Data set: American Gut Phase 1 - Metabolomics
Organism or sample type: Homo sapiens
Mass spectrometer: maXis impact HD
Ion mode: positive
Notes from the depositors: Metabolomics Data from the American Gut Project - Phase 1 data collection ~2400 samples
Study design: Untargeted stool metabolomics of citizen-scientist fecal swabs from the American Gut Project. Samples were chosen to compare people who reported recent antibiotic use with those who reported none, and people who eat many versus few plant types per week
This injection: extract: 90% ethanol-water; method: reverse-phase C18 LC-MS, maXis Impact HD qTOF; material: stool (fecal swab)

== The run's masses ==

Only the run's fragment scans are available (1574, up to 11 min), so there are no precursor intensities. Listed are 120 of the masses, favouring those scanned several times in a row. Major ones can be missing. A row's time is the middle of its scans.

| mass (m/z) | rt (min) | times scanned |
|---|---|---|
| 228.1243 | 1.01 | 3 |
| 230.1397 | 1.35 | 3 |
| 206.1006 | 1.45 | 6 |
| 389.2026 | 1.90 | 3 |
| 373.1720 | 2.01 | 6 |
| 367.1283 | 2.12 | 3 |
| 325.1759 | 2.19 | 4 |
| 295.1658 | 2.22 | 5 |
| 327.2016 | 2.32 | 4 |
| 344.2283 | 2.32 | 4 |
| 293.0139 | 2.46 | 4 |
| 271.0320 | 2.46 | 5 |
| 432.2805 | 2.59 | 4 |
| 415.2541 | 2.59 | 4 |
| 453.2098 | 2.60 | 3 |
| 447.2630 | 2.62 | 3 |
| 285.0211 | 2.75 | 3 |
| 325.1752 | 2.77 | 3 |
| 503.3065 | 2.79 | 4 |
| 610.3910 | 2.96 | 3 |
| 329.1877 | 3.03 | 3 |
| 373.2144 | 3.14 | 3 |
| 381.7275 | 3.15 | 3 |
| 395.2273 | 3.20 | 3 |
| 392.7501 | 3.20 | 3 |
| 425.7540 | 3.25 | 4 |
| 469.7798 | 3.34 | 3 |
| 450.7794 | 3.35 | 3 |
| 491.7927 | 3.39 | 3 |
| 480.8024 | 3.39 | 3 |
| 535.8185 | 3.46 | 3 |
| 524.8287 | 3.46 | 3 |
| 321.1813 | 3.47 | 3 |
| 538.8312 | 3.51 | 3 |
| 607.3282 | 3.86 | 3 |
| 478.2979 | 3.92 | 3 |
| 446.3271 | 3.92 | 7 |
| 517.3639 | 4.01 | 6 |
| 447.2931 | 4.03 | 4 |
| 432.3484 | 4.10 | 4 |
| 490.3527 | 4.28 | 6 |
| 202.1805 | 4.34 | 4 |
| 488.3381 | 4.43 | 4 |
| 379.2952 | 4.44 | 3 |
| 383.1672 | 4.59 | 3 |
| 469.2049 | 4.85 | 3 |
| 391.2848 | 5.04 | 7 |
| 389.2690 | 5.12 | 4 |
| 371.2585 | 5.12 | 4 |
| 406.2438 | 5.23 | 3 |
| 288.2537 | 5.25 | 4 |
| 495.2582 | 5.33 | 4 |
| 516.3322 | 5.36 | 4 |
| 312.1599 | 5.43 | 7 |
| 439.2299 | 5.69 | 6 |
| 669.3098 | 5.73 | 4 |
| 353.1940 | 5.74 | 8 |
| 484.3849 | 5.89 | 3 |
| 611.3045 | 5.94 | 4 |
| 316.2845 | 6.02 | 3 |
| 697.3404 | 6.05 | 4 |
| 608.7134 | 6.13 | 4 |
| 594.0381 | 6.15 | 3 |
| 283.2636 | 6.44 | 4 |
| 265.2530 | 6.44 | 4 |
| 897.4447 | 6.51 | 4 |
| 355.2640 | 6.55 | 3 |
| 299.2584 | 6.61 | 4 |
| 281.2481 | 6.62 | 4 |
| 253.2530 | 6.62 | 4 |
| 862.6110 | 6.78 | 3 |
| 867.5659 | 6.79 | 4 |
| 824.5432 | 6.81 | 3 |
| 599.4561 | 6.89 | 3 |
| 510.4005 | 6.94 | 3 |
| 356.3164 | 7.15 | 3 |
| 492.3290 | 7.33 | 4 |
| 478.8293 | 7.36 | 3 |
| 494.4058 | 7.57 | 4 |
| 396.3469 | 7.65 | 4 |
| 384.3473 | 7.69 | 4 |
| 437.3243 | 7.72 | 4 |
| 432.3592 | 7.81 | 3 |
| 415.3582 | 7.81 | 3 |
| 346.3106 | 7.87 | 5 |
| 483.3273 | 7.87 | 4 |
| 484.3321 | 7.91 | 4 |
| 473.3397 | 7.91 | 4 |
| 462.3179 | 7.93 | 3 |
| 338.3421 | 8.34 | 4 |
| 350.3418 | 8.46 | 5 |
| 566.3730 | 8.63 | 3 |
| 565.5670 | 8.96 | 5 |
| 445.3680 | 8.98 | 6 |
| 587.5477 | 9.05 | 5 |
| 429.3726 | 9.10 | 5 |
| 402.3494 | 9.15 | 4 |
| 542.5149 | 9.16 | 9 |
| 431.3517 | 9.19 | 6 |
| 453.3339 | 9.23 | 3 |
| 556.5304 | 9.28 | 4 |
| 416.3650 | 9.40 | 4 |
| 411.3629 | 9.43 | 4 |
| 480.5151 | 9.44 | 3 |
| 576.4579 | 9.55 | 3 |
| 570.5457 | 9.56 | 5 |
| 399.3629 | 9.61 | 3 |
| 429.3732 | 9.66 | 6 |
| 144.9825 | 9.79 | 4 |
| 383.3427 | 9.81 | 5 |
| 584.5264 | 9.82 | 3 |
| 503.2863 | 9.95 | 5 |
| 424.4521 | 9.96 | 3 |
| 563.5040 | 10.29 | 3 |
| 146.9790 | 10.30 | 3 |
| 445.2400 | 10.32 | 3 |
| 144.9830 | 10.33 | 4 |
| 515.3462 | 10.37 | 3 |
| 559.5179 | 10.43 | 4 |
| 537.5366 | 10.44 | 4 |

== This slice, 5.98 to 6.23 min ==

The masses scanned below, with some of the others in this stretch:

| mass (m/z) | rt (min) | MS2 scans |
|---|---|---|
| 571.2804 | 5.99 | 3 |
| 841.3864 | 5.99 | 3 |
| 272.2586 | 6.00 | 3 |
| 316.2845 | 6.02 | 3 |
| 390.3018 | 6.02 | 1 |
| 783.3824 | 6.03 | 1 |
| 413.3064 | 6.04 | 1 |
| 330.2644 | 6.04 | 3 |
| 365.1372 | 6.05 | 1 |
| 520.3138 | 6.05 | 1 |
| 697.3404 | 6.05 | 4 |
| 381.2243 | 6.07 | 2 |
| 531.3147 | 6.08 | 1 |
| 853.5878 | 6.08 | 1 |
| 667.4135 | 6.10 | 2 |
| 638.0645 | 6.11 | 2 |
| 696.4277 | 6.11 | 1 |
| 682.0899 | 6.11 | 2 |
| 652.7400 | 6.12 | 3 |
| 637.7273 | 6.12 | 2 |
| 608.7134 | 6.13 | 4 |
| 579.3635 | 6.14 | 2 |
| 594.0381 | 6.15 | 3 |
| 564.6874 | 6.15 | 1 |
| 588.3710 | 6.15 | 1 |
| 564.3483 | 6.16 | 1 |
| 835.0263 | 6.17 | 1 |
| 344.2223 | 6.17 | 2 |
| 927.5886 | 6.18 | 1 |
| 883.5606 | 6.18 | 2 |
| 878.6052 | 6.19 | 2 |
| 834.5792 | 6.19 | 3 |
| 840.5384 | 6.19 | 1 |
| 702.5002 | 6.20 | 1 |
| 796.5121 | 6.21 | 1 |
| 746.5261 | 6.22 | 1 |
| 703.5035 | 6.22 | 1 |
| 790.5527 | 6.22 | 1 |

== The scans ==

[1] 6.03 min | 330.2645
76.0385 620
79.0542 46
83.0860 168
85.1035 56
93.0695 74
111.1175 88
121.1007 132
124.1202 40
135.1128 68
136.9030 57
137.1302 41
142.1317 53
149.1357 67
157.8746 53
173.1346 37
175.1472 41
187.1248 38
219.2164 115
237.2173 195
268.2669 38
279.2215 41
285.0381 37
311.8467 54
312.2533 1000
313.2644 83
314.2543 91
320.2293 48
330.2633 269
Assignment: Tentatively 3-hydroxyhexadecanoyl glycine, CCCCCCCCCCCCCC(O)CC(=O)NCC(=O)O or a related isomer (C18H35NO4, [M+H]+). A better scan would help confirm this. Confidence 0.52.
Candidates for C18H35NO4 [M+H]+, with the chance of each:
- 3-hydroxyhexadecanoyl glycine, CCCCCCCCCCCCCC(O)CC(=O)NCC(=O)O 0.18
- not listed 0.82
Peaks:
- 330.2633: precursor
- 312.2533: C18H34NO3+
- 175.1472: C13H19+
- 121.1007: C9H13+
- 111.1175: C8H15+
- 93.0695: C7H9+
- 83.0860: C6H11+
- 79.0542: C6H7+
- 76.0385: C2H6NO2+

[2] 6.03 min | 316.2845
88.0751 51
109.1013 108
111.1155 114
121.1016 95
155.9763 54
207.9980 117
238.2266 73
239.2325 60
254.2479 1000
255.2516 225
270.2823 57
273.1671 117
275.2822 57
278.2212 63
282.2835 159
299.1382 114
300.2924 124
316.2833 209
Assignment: C18H38NO3+; most likely C18H37NO3 as [M+H]+. No structure assigned. Confidence 0.72.
Candidates for C18H37NO3 [M+H]+, with the chance of each:
- N-[2-(2-hydroxyethoxy)ethyl]tetradecanamide, CCCCCCCCCCCCCC(=O)NCCOCCO 0.25
- N-(2-hydroxyethoxy)hexadecanamide, CCCCCCCCCCCCCCCC(=O)NOCCO 0.04
- not listed 0.71
Peaks:
- 316.2833: precursor
- 254.2479: C16H32NO+
- 121.1016: C9H13+
- 109.1013: C8H13+
- 88.0751: C4H10NO+

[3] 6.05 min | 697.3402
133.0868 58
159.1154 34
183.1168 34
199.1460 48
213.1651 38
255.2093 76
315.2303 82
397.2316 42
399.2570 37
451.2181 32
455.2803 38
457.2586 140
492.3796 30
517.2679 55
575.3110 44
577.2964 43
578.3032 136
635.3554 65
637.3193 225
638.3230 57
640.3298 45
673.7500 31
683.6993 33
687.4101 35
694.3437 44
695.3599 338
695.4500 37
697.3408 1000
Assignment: Best ion formula, uncertain: C33H54NaO14+. A better scan would help confirm this. Confidence 0.76.
Peaks:
- 697.3408: precursor
- 637.3193: C31H50NaO12+
- 578.3032: C29H47NaO10+•
- 577.2964: C29H46NaO10+
- 457.2586: C25H38NaO6+
- 451.2181: C20H35O11+
- 399.2570: C18H39O9+
- 183.1168: C14H15+
- 133.0868: C6H13O3+

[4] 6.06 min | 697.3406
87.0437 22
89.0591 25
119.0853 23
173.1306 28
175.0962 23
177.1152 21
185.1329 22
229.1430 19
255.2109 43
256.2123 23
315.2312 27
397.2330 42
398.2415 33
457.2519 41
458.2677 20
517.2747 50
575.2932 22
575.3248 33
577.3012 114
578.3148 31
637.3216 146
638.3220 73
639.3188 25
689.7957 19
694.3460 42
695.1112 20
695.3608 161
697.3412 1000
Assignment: Best ion formula, uncertain: C33H54NaO14+. A better scan would help confirm this. Confidence 0.76.
Peaks:
- 697.3412: precursor
- 517.2747: C27H42NaO8+
- 398.2415: C23H35NaO4+•
- 397.2330: C23H34NaO4+
- 255.2109: C19H27+
- 229.1430: C12H21O4+
- 185.1329: C14H17+
- 175.0962: C8H15O4+
- 119.0853: C9H11+
- 89.0591: C4H9O2+
- 87.0437: C4H7O2+

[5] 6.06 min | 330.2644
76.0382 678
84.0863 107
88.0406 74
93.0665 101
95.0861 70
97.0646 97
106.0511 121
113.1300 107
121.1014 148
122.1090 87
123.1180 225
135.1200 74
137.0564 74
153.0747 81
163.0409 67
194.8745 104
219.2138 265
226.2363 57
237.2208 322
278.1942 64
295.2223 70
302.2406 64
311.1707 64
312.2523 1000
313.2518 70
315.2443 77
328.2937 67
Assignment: The ion is C18H36NO4+. A better scan would help confirm this.

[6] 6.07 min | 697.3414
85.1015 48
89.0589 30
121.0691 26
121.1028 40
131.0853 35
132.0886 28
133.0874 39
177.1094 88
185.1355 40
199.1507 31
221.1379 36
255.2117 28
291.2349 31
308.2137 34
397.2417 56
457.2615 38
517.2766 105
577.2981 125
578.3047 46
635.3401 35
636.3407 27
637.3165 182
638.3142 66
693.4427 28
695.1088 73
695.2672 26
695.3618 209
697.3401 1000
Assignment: Best ion formula, uncertain: C33H54NaO14+. A better scan would help confirm this.

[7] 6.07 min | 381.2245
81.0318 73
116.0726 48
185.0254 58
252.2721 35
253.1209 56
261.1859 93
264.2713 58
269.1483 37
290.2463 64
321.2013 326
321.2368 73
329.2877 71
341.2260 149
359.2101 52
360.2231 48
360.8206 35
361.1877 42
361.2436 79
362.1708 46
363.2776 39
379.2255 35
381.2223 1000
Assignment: Best ion formula, uncertain: C19H34NaO6+. A better scan would help confirm this.

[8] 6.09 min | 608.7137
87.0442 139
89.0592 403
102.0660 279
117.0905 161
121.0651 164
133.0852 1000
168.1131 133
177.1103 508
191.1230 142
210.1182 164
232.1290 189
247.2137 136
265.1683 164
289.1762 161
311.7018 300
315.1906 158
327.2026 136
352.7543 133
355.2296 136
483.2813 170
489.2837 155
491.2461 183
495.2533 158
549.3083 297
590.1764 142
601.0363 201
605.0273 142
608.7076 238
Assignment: Small ions: 121.0651 C8H9O+, 102.0660 C3H8N3O+, 89.0592 C4H9O2+, 87.0442 C4H7O2+. Possible markers: 89.0592 (polyethylene glycol unit). No confident formula. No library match.

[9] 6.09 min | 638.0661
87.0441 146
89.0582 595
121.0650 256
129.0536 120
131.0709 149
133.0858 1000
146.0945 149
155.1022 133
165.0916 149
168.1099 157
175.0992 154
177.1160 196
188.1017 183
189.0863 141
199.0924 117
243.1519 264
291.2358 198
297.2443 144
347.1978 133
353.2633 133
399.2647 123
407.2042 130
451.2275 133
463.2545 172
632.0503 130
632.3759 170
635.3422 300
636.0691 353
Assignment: Small ions: 131.0709 C6H11O3+, 121.0650 C8H9O+, 87.0441 C4H7O2+. No confident formula. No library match.

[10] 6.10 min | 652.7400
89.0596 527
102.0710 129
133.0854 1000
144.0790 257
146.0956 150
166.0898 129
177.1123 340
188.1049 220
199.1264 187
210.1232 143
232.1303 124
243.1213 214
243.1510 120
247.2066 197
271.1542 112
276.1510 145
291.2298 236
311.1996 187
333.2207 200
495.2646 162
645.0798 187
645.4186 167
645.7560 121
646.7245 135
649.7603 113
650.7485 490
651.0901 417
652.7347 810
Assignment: Small ions: 146.0956 C10H12N+, 89.0596 C4H9O2+. Possible markers: 89.0596 (polyethylene glycol unit). No confident formula. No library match.

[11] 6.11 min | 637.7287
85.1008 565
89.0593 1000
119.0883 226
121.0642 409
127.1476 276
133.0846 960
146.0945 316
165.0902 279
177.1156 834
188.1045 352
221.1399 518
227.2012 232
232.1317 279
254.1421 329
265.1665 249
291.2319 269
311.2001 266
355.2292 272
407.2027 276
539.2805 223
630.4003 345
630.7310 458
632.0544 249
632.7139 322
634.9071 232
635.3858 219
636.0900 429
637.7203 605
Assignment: Small ions: 127.1476 C9H19+, 89.0593 C4H9O2+, 85.1008 C6H13+. Possible markers: 89.0593 (polyethylene glycol unit). No confident formula. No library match.

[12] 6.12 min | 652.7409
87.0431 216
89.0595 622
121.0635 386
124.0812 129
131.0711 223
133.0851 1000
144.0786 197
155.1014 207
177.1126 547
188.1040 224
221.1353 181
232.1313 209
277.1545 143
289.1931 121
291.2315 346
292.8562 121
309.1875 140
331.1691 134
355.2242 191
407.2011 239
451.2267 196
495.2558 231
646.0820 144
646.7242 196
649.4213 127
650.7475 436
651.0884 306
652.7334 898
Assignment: Small ions: 131.0711 C6H11O3+, 89.0595 C4H9O2+, 87.0431 C4H7O2+. Possible markers: 89.0595 (polyethylene glycol unit). No confident formula. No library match.

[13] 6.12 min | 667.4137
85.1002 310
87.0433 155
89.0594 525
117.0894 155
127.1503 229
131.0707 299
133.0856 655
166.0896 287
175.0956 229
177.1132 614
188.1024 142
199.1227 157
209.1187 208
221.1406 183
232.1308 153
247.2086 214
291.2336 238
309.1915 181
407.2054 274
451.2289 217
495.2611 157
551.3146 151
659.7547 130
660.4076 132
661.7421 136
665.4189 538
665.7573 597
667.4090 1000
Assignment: Small ions: 131.0707 C6H11O3+, 89.0594 C4H9O2+, 87.0433 C4H7O2+, 85.1002 C6H13+. Possible markers: 89.0594 (polyethylene glycol unit). No confident formula. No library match.

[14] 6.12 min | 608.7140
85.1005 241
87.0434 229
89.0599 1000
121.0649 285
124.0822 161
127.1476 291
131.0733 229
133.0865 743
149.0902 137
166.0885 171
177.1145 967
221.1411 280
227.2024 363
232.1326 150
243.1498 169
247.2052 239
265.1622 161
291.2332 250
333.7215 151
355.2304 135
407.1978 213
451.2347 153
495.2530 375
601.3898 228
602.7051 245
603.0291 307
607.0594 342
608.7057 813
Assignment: Small ions: 133.0865 C6H13O3+, 127.1476 C9H19+, 89.0599 C4H9O2+, 87.0434 C4H7O2+, 85.1005 C6H13+. Possible markers: 133.0865 (polyethylene glycol unit), 89.0599 (polyethylene glycol unit). No confident formula. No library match.

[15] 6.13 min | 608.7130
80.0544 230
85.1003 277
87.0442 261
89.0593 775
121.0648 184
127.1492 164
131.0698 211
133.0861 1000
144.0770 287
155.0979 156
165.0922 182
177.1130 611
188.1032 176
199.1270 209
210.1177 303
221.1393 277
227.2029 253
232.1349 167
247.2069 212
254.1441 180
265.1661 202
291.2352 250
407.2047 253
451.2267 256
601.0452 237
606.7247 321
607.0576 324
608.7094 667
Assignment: Small ions: 89.0593 C4H9O2+, 87.0442 C4H7O2+, 85.1003 C6H13+. Possible markers: 89.0593 (polyethylene glycol unit). No confident formula. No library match.

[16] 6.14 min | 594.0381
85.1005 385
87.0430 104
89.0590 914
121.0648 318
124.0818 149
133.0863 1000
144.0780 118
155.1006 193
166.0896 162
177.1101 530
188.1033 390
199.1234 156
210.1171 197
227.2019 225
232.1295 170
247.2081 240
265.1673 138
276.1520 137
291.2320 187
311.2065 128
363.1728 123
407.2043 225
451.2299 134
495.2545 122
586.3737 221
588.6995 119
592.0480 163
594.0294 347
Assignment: Small ions: 133.0863 C6H13O3+, 89.0590 C4H9O2+, 85.1005 C6H13+. Possible markers: 133.0863 (polyethylene glycol unit), 89.0590 (polyethylene glycol unit). No confident formula. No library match.

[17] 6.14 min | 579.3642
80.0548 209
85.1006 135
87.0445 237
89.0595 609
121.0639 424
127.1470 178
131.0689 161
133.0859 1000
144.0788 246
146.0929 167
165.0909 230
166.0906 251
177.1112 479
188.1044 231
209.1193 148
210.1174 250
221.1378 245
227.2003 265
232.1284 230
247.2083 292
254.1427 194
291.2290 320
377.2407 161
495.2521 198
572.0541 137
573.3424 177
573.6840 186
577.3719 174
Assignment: Small ions: 89.0595 C4H9O2+, 87.0445 C4H7O2+, 85.1006 C6H13+. Possible markers: 89.0595 (polyethylene glycol unit). No confident formula. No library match.

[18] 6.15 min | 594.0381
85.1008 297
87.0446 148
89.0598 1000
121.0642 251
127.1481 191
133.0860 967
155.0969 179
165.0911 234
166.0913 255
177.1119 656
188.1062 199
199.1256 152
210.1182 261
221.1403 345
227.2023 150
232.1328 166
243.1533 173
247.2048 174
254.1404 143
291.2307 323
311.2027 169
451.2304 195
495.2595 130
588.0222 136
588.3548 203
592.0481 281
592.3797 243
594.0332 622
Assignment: Small ions: 127.1481 C9H19+, 89.0598 C4H9O2+, 87.0446 C4H7O2+, 85.1008 C6H13+. Possible markers: 89.0598 (polyethylene glycol unit). No confident formula. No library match.

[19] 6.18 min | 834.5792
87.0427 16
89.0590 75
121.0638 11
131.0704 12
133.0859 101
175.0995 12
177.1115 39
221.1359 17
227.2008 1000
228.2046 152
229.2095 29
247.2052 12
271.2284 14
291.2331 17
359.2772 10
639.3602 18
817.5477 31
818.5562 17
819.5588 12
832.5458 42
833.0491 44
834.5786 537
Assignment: Likely CCCCCCCCCCCC(=O)OCCOCCOCCOCCOCCOCCOCCOCCOCCOCCOCCOCCOCCOCCO or a close isomer (C40H80O16, [M+NH4]+). Confidence 0.76.
Peaks:
- 834.5786: precursor
- 227.2008: C14H27O2+
- 133.0859: C6H13O3+
- 89.0590: C4H9O2+

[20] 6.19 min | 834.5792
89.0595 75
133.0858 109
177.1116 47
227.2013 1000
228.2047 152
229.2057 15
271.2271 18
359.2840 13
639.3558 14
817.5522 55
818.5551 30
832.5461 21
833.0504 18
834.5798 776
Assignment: Likely CCCCCCCCCCCC(=O)OCCOCCOCCOCCOCCOCCOCCOCCOCCOCCOCCOCCOCCOCCO or a close isomer (C40H80O16, [M+NH4]+). Confidence 0.76. Class: Fatty Acyls.
Peaks:
- 834.5798: precursor
- 817.5522: C40H81O16+
- 227.2013: C14H27O2+
- 177.1116: C8H17O4+
- 133.0858: C6H13O3+
- 89.0595: C4H9O2+

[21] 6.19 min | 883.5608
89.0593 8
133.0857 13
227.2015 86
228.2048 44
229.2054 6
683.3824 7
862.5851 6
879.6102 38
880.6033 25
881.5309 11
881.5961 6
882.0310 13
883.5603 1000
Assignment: Tentatively CCCCCCCCCCCC(=O)OCCOCCOCCOCCOCCOCCOCCOCCOCCOCCOCCOCCOCCOCCOCCO or a related isomer (C42H84O17, [M+Na]+).

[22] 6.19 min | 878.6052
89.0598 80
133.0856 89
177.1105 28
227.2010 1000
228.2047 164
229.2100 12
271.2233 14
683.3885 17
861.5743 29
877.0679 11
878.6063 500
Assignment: Comes out with scan 21, and the two masses fit one molecule, C42H84O17, as [M+Na]+ there and [M+NH4]+ here. Likely CCCCCCCCCCCC(=O)OCCOCCOCCOCCOCCOCCOCCOCCOCCOCCOCCOCCOCCOCCOCCO or a close isomer (C42H84O17, [M+NH4]+). Confidence 0.76. Class: Fatty Acyls.
Peaks:
- 878.6063: precursor
- 227.2010: C14H27O2+
- 133.0856: C6H13O3+
- 89.0598: C4H9O2+

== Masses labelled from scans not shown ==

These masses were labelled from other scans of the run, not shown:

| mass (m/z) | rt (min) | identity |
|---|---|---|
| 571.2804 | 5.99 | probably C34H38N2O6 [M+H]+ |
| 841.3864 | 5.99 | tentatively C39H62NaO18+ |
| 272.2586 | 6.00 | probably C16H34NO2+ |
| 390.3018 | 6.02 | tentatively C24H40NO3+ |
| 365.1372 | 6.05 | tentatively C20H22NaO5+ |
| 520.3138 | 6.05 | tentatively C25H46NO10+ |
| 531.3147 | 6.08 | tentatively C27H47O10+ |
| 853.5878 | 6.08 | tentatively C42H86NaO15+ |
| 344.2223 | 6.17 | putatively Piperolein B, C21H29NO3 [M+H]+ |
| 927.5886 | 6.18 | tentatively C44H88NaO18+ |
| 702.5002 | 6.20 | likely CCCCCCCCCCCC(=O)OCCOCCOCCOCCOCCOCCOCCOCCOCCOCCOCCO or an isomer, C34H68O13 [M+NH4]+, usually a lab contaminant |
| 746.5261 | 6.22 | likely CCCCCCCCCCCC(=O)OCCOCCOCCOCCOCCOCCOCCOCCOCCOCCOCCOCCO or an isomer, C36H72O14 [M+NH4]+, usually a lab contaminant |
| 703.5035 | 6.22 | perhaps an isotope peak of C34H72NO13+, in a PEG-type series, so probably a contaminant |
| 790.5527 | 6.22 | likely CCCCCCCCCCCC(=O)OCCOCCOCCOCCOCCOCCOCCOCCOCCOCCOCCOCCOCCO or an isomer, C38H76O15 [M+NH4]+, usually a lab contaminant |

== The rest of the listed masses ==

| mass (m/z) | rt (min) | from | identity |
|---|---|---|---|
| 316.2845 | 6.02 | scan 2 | probably C18H37NO3 [M+H]+ |
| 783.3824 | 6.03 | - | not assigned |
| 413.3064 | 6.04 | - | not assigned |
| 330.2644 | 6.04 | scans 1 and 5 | tentatively 3-hydroxyhexadecanoyl glycine or an isomer, C18H35NO4 [M+H]+ |
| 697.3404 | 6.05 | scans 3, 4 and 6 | tentatively C33H54NaO14+ |
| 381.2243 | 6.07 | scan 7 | tentatively C19H34NaO6+ |
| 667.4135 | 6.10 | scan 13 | not assigned |
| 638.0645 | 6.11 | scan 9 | not assigned |
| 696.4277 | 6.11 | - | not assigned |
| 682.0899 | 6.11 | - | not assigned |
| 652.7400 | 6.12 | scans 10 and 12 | not assigned |
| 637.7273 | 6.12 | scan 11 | not assigned |
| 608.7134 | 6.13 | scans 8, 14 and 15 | not assigned |
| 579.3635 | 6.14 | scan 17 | not assigned |
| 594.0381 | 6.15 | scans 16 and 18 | not assigned |
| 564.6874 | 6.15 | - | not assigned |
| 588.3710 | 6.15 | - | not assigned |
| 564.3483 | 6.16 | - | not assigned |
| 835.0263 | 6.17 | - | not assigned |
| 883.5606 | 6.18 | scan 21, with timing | probably [M+Na]+ of the molecule that gives 878.6052 (C42H84O17), usually a lab contaminant |
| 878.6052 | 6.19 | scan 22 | likely CCCCCCCCCCCC(=O)OCCOCCOCCOCCOCCOCCOCCOCCOCCOCCOCCOCCOCCOCCOCCO or an isomer, C42H84O17 [M+NH4]+, usually a lab contaminant |
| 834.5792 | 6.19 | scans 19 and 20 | likely CCCCCCCCCCCC(=O)OCCOCCOCCOCCOCCOCCOCCOCCOCCOCCOCCOCCOCCOCCO or an isomer, C40H80O16 [M+NH4]+, usually a lab contaminant |
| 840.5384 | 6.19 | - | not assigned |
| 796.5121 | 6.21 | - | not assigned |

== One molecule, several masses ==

- At 6.19 min, 2 masses probably come from one molecule, likely CCCCCCCCCCCC(=O)OCCOCCOCCOCCOCCOCCOCCOCCOCCOCCOCCOCCOCCOCCOCCO or an isomer (C42H84O17), usually a lab contaminant: 878.6052 [M+NH4]+ and 883.5606 [M+Na]+.